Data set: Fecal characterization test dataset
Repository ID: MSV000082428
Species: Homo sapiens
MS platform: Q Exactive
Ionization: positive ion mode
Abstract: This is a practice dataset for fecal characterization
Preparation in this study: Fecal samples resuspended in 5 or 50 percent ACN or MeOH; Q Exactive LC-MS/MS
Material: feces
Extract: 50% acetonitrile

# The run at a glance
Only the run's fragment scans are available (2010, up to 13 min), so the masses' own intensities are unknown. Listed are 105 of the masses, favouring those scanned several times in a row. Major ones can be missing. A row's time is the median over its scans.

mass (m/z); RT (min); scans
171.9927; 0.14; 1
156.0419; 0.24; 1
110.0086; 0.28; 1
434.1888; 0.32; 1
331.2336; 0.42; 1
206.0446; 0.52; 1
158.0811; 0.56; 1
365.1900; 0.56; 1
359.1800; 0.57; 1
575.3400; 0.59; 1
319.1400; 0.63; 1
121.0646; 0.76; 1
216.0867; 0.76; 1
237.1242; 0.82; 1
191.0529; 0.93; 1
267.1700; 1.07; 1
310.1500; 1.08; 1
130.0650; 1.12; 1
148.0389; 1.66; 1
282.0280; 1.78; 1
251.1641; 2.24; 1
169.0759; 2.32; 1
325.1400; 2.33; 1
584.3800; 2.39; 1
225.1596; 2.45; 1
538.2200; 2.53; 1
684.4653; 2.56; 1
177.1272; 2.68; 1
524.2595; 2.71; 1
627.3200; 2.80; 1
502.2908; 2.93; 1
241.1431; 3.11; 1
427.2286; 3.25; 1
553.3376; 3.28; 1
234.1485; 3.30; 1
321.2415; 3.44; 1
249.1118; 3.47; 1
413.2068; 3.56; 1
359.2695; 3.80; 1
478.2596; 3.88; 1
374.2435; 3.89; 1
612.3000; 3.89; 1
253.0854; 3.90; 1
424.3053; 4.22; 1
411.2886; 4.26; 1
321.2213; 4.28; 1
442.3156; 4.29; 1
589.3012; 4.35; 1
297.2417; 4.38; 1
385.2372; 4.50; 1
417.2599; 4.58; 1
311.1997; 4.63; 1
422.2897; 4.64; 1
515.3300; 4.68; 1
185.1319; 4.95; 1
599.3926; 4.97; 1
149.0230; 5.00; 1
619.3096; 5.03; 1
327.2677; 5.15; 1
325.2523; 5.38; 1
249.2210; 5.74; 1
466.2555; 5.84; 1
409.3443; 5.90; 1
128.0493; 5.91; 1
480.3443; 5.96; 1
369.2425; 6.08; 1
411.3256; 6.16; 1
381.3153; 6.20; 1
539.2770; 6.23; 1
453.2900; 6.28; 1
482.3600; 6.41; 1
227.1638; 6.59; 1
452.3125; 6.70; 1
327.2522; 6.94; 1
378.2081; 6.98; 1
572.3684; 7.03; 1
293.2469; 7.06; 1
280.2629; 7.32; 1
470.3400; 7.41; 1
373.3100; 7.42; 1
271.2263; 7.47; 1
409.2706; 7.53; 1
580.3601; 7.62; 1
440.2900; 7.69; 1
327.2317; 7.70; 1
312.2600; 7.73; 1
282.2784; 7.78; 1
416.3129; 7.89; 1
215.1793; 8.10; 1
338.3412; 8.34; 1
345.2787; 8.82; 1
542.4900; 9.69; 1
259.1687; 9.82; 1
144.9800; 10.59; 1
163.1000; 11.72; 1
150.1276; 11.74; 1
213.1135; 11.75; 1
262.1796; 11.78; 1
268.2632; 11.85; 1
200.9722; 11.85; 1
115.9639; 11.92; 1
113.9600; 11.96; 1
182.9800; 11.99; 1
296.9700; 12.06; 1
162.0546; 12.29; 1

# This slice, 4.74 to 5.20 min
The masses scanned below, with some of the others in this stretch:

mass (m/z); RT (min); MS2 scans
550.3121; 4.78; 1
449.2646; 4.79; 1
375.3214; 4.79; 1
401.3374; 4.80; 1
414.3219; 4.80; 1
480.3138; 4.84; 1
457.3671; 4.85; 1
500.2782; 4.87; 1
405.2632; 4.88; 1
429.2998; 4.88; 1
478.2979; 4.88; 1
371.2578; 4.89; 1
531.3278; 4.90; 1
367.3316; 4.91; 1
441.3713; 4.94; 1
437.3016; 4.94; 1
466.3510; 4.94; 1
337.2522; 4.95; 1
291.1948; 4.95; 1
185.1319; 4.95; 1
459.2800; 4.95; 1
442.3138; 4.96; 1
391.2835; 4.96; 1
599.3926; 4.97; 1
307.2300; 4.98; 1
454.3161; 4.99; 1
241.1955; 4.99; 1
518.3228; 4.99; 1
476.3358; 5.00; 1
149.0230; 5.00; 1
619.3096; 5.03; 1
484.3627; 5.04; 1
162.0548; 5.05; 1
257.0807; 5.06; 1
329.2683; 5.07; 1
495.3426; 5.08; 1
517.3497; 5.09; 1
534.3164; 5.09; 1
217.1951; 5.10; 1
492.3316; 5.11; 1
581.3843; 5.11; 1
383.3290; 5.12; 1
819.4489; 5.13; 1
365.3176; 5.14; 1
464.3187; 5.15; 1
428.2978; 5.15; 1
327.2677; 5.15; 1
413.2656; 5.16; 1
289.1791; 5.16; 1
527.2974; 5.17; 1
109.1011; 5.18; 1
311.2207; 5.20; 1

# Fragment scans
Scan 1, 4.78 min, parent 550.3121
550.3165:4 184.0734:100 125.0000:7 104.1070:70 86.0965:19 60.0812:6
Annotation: The ion is C26H49NO9P+. Estimated probability 0.93.
Peak formulas, by exact mass:
- 550.3165: precursor
- 184.0734: C5H15NO4P+
- 125.0000: C2H6O4P+
- 104.1070: C5H14NO+
- 86.0965: C5H12N+
- 60.0812: C3H10N+

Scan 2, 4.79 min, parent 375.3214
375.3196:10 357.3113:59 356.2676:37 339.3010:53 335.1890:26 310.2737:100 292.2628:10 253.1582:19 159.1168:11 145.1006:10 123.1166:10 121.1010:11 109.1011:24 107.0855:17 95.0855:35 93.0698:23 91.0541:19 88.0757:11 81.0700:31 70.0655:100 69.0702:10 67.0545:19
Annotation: Best ion formula, uncertain: C20H43N2O4+. Estimated probability 0.74.
Peak formulas, by exact mass:
- 375.3196: precursor
- 357.3113: C20H41N2O3+ loss of H2O
- 339.3010: C20H39N2O2+ loss of 2 H2O
- 310.2737: C19H36NO2+
- 292.2628: C19H34NO+
- 159.1168: C12H15+
- 145.1006: C11H13+
- 123.1166: C9H15+
- 121.1010: C9H13+
- 109.1011: C8H13+
- 107.0855: C8H11+
- 95.0855: C7H11+
- 93.0698: C7H9+
- 91.0541: C7H7+
- 88.0757: C4H10NO+
- 81.0700: C6H9+
- 70.0655: C4H8N+
- 69.0702: C5H9+
- 67.0545: C5H7+

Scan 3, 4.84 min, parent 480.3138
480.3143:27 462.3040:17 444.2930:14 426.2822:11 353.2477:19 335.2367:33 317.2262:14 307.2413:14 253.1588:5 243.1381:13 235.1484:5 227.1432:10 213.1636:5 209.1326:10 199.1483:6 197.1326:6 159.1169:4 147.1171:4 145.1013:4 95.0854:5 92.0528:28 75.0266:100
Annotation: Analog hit: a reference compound | CSCCNC1CCC2(C)C(C1)CC(O)C1C2CC(O)C2(C)C(C(C)CCC(=O)O)CCC12 | [M+H]+ | delta -2.0157 | -H2. So [M+H]+ of C27H45NO4S. The link is tentative.
Peak formulas, by exact mass:
- 480.3143: precursor
- 462.3040: C27H44NO3S+ loss of H2O
- 444.2930: C27H42NO2S+ loss of 2 H2O
- 353.2477: C24H33O2+
- 335.2367: C24H31O+
- 317.2262: C24H29+
- 243.1381: C16H19O2+
- 227.1432: C16H19O+
- 213.1636: C16H21+
- 209.1326: C16H17+
- 199.1483: C15H19+
- 197.1326: C15H17+
- 159.1169: C12H15+
- 147.1171: C11H15+
- 145.1013: C11H13+
- 95.0854: C7H11+
- 92.0528: C3H10NS+
- 75.0266: C3H7S+

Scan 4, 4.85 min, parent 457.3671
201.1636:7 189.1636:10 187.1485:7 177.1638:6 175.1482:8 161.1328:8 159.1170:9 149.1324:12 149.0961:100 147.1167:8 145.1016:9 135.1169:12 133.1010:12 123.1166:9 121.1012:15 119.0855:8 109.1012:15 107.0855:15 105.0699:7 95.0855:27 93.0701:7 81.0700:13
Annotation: Ion C30H49O3+, likely [M+H]+ of C30H48O3; structure open. Estimated probability 0.73.
Peak formulas, by exact mass:
- 201.1636: C15H21+
- 189.1636: C14H21+
- 187.1485: C14H19+
- 177.1638: C13H21+
- 175.1482: C13H19+
- 161.1328: C12H17+
- 159.1170: C12H15+
- 149.1324: C11H17+
- 149.0961: C10H13O+
- 147.1167: C11H15+
- 145.1016: C11H13+
- 135.1169: C10H15+
- 133.1010: C10H13+
- 123.1166: C9H15+
- 121.1012: C9H13+
- 119.0855: C9H11+
- 109.1012: C8H13+
- 107.0855: C8H11+
- 105.0699: C8H9+
- 95.0855: C7H11+
- 93.0701: C7H9+
- 81.0700: C6H9+

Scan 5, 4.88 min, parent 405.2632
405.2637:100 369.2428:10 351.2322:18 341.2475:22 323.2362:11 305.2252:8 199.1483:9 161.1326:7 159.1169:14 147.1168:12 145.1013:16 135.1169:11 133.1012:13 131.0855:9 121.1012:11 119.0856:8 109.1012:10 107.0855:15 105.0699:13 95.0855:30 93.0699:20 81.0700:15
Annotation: The ion is C24H37O5+. Estimated probability 1.00.
Peak formulas, by exact mass:
- 405.2637: precursor
- 369.2428: C24H33O3+ loss of 2 H2O
- 351.2322: C24H31O2+ loss of 3 H2O
- 341.2475: C23H33O2+ loss of CH2O2 + H2O
- 323.2362: C23H31O+
- 305.2252: C23H29+
- 199.1483: C15H19+
- 161.1326: C12H17+
- 159.1169: C12H15+
- 147.1168: C11H15+
- 145.1013: C11H13+
- 135.1169: C10H15+
- 133.1012: C10H13+
- 131.0855: C10H11+
- 121.1012: C9H13+
- 119.0856: C9H11+
- 109.1012: C8H13+
- 107.0855: C8H11+
- 105.0699: C8H9+
- 95.0855: C7H11+
- 93.0699: C7H9+
- 81.0700: C6H9+

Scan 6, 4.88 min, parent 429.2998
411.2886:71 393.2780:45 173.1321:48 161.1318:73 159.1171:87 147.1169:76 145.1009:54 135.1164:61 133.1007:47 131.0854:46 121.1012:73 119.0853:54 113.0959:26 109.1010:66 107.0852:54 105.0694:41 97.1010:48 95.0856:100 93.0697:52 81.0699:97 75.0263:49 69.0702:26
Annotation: The ion is C27H41O4+. Estimated probability 1.00.
Peak formulas, by exact mass:
- 411.2886: C27H39O3+ loss of H2O
- 393.2780: C27H37O2+ loss of 2 H2O
- 173.1321: C13H17+
- 161.1318: C12H17+
- 159.1171: C12H15+
- 147.1169: C11H15+
- 145.1009: C11H13+
- 135.1164: C10H15+
- 133.1007: C10H13+
- 131.0854: C10H11+
- 121.1012: C9H13+
- 119.0853: C9H11+
- 113.0959: C7H13O+
- 109.1010: C8H13+
- 107.0852: C8H11+
- 105.0694: C8H9+
- 97.1010: C7H13+
- 95.0856: C7H11+
- 93.0697: C7H9+
- 81.0699: C6H9+
- 69.0702: C5H9+

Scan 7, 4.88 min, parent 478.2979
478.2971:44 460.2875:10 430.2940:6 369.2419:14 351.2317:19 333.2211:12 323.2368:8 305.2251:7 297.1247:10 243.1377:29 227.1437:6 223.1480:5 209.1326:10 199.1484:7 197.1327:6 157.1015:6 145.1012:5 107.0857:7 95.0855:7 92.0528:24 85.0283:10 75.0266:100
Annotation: Ion C27H44NO4S+, likely [M+H]+ of C27H43NO4S; structure open. Estimated probability 0.91. Class: Steroids and steroid derivatives.
Candidates for C27H43NO4S [M+H]+, with the chance of each:
- CSCCNC(=O)CCC(C)C1CCC2C3C(=O)CC4CC(O)CCC4(C)C3CC(=O)C12C (in silico) (14%)
- something else (86%)
Peak formulas, by exact mass:
- 478.2971: precursor
- 460.2875: C27H42NO3S+ loss of H2O
- 430.2940: C26H40NO4+ loss of CH4S
- 369.2419: C24H33O3+
- 351.2317: C24H31O2+
- 333.2211: C24H29O+
- 323.2368: C23H31O+
- 243.1377: C16H19O2+
- 227.1437: C16H19O+
- 223.1480: C17H19+
- 209.1326: C16H17+
- 199.1484: C15H19+
- 197.1327: C15H17+
- 157.1015: C12H13+
- 145.1012: C11H13+
- 107.0857: C8H11+
- 95.0855: C7H11+
- 92.0528: C3H10NS+
- 85.0283: C4H5O2+
- 75.0266: C3H7S+

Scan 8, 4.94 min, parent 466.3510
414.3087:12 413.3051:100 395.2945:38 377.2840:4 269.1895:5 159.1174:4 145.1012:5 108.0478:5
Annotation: The ion is C27H48NO5+. Estimated probability 1.00.
Peak formulas, by exact mass:
- 413.3051: C27H41O3+ loss of 2 H2O + NH3
- 395.2945: C27H39O2+
- 377.2840: C27H37O+
- 159.1174: C12H15+
- 145.1012: C11H13+

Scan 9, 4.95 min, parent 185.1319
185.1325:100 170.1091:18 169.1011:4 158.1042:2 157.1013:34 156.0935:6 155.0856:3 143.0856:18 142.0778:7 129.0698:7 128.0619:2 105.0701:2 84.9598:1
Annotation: The ion is C14H17+. Estimated probability 1.00.
Peak formulas, by exact mass:
- 185.1325: precursor
- 170.1091: C13H14+•
- 169.1011: C13H13+ loss of CH4
- 157.1013: C12H13+ loss of C2H4
- 156.0935: C12H12+•
- 155.0856: C12H11+ loss of C2H6
- 143.0856: C11H11+ loss of C3H6
- 142.0778: C11H10+•
- 129.0698: C10H9+ loss of C4H8
- 105.0701: C8H9+ loss of C6H8

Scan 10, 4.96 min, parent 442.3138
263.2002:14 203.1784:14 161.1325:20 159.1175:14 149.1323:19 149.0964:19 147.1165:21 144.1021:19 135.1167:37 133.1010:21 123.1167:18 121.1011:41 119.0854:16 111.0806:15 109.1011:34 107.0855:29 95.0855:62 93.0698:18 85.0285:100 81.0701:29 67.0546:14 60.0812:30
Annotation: [M+H]+ of CAR 17:2;O2, C24H43NO6 (rule-based lipid annotation).
Peak formulas, by exact mass:
- 263.2002: C17H27O2+ loss of C7H17NO4
- 203.1784: C15H23+
- 161.1325: C12H17+
- 159.1175: C12H15+
- 149.1323: C11H17+
- 149.0964: C10H13O+
- 147.1165: C11H15+
- 144.1021: C7H14NO2+
- 135.1167: C10H15+
- 133.1010: C10H13+
- 123.1167: C9H15+
- 121.1011: C9H13+
- 119.0854: C9H11+
- 111.0806: C7H11O+
- 109.1011: C8H13+
- 107.0855: C8H11+
- 95.0855: C7H11+
- 93.0698: C7H9+
- 85.0285: C4H5O2+
- 81.0701: C6H9+
- 67.0546: C5H7+
- 60.0812: C3H10N+

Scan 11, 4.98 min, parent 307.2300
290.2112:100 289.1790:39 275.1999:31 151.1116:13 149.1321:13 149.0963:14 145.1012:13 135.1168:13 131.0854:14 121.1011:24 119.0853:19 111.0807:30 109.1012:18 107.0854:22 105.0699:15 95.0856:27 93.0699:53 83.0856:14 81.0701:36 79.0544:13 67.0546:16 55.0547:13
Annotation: Low-mass fragments fit 107.0854 C8H11+, 105.0699 C8H9+, 95.0856 C7H11+, 93.0699 C7H9+, 83.0856 C6H11+, 81.0701 C6H9+, 79.0544 C6H7+, 67.0546 C5H7+, 55.0547 C4H7+.

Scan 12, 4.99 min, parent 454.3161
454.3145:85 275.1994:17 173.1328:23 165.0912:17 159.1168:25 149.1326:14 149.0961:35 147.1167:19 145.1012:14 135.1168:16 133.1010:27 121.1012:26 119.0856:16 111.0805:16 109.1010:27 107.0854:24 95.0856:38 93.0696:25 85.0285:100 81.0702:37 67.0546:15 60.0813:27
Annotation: Level 3: CAR 18:3;O2 | C25H43NO6 | [M+H]+.
Peak formulas, by exact mass:
- 454.3145: precursor
- 275.1994: C18H27O2+ loss of C7H17NO4
- 173.1328: C13H17+
- 165.0912: C10H13O2+
- 159.1168: C12H15+
- 149.1326: C11H17+
- 149.0961: C10H13O+
- 147.1167: C11H15+
- 145.1012: C11H13+
- 135.1168: C10H15+
- 133.1010: C10H13+
- 121.1012: C9H13+
- 119.0856: C9H11+
- 111.0805: C7H11O+
- 109.1010: C8H13+
- 107.0854: C8H11+
- 95.0856: C7H11+
- 93.0696: C7H9+
- 85.0285: C4H5O2+
- 81.0702: C6H9+
- 67.0546: C5H7+
- 60.0813: C3H10N+

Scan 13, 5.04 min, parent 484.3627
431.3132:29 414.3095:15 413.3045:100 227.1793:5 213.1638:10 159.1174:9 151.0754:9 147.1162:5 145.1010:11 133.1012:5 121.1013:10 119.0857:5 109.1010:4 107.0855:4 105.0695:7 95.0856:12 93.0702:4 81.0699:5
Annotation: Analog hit: trihydroxycholestanoic acid | CC(CCCC(C)C1CCC2C3C(O)CC4CC(O)CCC4(C)C3CC(O)C12C)C(=O)O | [M+NH4]+ | delta +15.9949 | +O. So [M+NH4]+ of C27H46O6. Likely change: an extra oxygen (hydroxylated or oxidized form). The scaffold is a hypothesis.
Peak formulas, by exact mass:
- 413.3045: C27H41O3+
- 227.1793: C17H23+
- 213.1638: C16H21+
- 159.1174: C12H15+
- 147.1162: C11H15+
- 145.1010: C11H13+
- 133.1012: C10H13+
- 121.1013: C9H13+
- 119.0857: C9H11+
- 109.1010: C8H13+
- 107.0855: C8H11+
- 105.0695: C8H9+
- 95.0856: C7H11+
- 93.0702: C7H9+
- 81.0699: C6H9+

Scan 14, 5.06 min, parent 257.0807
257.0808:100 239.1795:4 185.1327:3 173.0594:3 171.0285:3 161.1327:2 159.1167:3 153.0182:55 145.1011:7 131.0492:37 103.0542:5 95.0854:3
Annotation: Ion C15H13O4+, likely [M+H]+ of C15H12O4; structure open. Estimated probability 0.99.
Candidates for C15H12O4 [M+H]+, with the chance of each:
- Pinocembrin, O=C1CC(c2ccccc2)Oc2cc(O)cc(O)c21 (49%)
- Pinocembrin chalcone, O=C(C=Cc1ccccc1)c1c(O)cc(O)cc1O (8%)
- something else (43%)
Peak formulas, by exact mass:
- 257.0808: precursor
- 173.0594: C11H9O2+ loss of C4H4O2
- 153.0182: C7H5O4+ loss of C8H8
- 131.0492: C9H7O+ loss of C6H6O3
- 103.0542: C8H7+ loss of C7H6O4

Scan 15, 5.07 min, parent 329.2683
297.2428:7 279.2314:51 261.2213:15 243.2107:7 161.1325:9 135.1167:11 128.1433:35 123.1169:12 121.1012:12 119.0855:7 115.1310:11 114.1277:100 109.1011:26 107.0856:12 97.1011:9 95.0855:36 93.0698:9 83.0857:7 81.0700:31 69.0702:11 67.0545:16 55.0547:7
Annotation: Ion C19H37O4+, likely [M+H]+ of C19H36O4; structure open. Estimated probability 0.77.
Peak formulas, by exact mass:
- 297.2428: C18H33O3+ loss of CH4O
- 279.2314: C18H31O2+
- 261.2213: C18H29O+
- 243.2107: C18H27+
- 161.1325: C12H17+
- 135.1167: C10H15+
- 123.1169: C9H15+
- 121.1012: C9H13+
- 119.0855: C9H11+
- 109.1011: C8H13+
- 107.0856: C8H11+
- 97.1011: C7H13+
- 95.0855: C7H11+
- 93.0698: C7H9+
- 83.0857: C6H11+
- 81.0700: C6H9+
- 69.0702: C5H9+
- 67.0545: C5H7+
- 55.0547: C4H7+

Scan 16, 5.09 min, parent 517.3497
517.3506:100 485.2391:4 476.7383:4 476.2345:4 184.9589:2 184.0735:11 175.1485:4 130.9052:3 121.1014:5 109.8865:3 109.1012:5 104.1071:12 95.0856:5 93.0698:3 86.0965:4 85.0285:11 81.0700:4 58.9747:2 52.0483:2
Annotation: Low-mass fragments fit 121.1014 C9H13+, 109.1012 C8H13+, 104.1071 C5H14NO+, 95.0856 C7H11+, 93.0698 C7H9+, 86.0965 C5H12N+, 85.0285 C4H5O2+, 81.0700 C6H9+.

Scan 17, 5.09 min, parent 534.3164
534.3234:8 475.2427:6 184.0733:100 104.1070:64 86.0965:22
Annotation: Likely the lipid PC 18:2 (C26H48NO8P, [M+H]+). Estimated probability 0.87.
Peak formulas, by exact mass:
- 534.3234: precursor
- 184.0733: C5H15NO4P+
- 104.1070: C5H14NO+
- 86.0965: C5H12N+

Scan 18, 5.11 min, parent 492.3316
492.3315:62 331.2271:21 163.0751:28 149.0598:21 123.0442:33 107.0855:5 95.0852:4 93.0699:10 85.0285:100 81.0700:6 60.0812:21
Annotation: Ion C28H46NO6+, likely [M+H]+ of C28H45NO6; structure open. Estimated probability 0.89.
Candidates for C28H45NO6 [M+H]+, with the chance of each:
- C[N+](C)(C)CC(CC(=O)[O-])OC(=O)CCCCCC=CCCCCCCCc1cc(O)cc(O)c1 (in silico) (18%)
- something else (82%)
Peak formulas, by exact mass:
- 492.3315: precursor
- 331.2271: C21H31O3+ loss of C7H15NO3
- 163.0751: C10H11O2+
- 149.0598: C9H9O2+
- 123.0442: C7H7O2+
- 107.0855: C8H11+
- 95.0852: C7H11+
- 93.0699: C7H9+
- 85.0285: C4H5O2+
- 81.0700: C6H9+
- 60.0812: C3H10N+

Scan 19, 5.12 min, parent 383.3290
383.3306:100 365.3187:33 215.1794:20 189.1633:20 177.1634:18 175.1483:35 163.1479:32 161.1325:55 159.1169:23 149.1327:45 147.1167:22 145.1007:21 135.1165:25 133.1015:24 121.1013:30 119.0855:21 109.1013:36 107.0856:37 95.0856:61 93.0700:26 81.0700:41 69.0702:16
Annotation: Ion C27H43O+, likely [M+H]+ of C27H42O; structure open. Estimated probability 0.81.
Peak formulas, by exact mass:
- 383.3306: precursor
- 215.1794: C16H23+ loss of C11H20O
- 189.1633: C14H21+ loss of C13H22O
- 177.1634: C13H21+
- 175.1483: C13H19+
- 163.1479: C12H19+
- 161.1325: C12H17+
- 159.1169: C12H15+
- 149.1327: C11H17+
- 147.1167: C11H15+
- 145.1007: C11H13+
- 135.1165: C10H15+
- 133.1015: C10H13+
- 121.1013: C9H13+
- 119.0855: C9H11+
- 109.1013: C8H13+
- 107.0856: C8H11+
- 95.0856: C7H11+
- 93.0700: C7H9+
- 81.0700: C6H9+
- 69.0702: C5H9+

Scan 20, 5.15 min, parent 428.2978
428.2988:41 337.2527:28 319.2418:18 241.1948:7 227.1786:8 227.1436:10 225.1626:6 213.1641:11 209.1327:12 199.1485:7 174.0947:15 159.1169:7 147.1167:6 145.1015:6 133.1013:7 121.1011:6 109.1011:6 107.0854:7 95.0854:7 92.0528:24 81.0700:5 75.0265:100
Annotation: Best ion formula, uncertain: C27H42NOS+. Estimated probability 0.51.
Peak formulas, by exact mass:
- 428.2988: precursor
- 337.2527: C24H33O+ loss of C3H9NS
- 319.2418: C24H31+
- 241.1948: C18H25+ loss of C9H17NOS
- 227.1786: C17H23+
- 227.1436: C16H19O+
- 213.1641: C16H21+
- 209.1327: C16H17+
- 199.1485: C15H19+
- 174.0947: C8H16NOS+
- 159.1169: C12H15+
- 147.1167: C11H15+
- 145.1015: C11H13+
- 133.1013: C10H13+
- 121.1011: C9H13+
- 109.1011: C8H13+
- 107.0854: C8H11+
- 95.0854: C7H11+
- 92.0528: C3H10NS+
- 81.0700: C6H9+
- 75.0265: C3H7S+

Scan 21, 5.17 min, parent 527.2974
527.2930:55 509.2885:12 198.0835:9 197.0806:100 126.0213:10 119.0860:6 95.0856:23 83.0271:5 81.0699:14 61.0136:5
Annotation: Losses from the precursor: H2O to 509.2885. Low-mass fragments fit 119.0860 C9H11+, 95.0856 C7H11+, 81.0699 C6H9+.

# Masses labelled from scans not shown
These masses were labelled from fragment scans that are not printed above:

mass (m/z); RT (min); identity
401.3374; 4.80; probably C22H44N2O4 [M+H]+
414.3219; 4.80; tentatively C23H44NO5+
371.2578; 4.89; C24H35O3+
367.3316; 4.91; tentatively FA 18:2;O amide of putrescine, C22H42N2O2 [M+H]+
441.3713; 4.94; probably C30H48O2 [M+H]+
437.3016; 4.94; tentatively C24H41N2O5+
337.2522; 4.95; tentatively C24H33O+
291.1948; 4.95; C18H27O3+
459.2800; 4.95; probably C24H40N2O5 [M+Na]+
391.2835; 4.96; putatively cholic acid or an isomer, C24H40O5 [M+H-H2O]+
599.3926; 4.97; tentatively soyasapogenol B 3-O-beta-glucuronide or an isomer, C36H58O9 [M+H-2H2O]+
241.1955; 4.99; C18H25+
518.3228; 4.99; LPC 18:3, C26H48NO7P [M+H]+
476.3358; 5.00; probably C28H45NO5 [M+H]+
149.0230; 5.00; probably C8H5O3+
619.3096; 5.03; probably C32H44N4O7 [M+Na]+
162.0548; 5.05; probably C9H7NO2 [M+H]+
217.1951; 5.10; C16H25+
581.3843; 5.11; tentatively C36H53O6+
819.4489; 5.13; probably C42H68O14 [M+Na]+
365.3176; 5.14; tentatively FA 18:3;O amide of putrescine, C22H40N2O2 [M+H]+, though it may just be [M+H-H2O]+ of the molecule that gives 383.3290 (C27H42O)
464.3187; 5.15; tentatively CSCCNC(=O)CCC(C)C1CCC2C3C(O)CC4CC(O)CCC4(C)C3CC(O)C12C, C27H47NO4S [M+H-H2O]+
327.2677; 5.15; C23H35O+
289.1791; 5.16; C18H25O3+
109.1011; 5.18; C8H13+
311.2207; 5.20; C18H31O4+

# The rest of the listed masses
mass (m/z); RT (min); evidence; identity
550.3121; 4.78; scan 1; C26H49NO9P+
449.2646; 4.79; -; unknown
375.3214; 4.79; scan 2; tentatively C20H43N2O4+
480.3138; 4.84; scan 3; probably C27H45NO4S [M+H]+
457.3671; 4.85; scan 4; probably C30H48O3 [M+H]+
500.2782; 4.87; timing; probably [M+Na]+ of the molecule that gives 478.2979 (C27H43NO4S)
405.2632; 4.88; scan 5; C24H37O5+
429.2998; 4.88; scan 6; C27H41O4+
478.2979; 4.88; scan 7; probably C27H43NO4S [M+H]+
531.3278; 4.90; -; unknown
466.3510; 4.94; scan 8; C27H48NO5+
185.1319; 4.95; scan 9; C14H17+
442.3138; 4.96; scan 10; CAR 17:2;O2, C24H43NO6 [M+H]+
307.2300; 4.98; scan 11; unknown
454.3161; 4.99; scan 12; CAR 18:3;O2, C25H43NO6 [M+H]+
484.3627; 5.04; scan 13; probably C27H46O6 [M+NH4]+
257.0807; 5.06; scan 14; probably C15H12O4 [M+H]+
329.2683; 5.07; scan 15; probably C19H36O4 [M+H]+
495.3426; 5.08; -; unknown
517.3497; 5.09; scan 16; unknown
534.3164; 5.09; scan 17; likely PC 18:2, C26H48NO8P [M+H]+
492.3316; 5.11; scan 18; probably C28H45NO6 [M+H]+
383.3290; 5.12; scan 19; probably C27H42O [M+H]+
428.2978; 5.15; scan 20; tentatively C27H42NOS+
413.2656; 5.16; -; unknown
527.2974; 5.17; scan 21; unknown

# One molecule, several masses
- At 4.88 min, 2 masses probably come from one molecule, C27H43NO4S: 478.2979 [M+H]+ and 500.2782 [M+Na]+.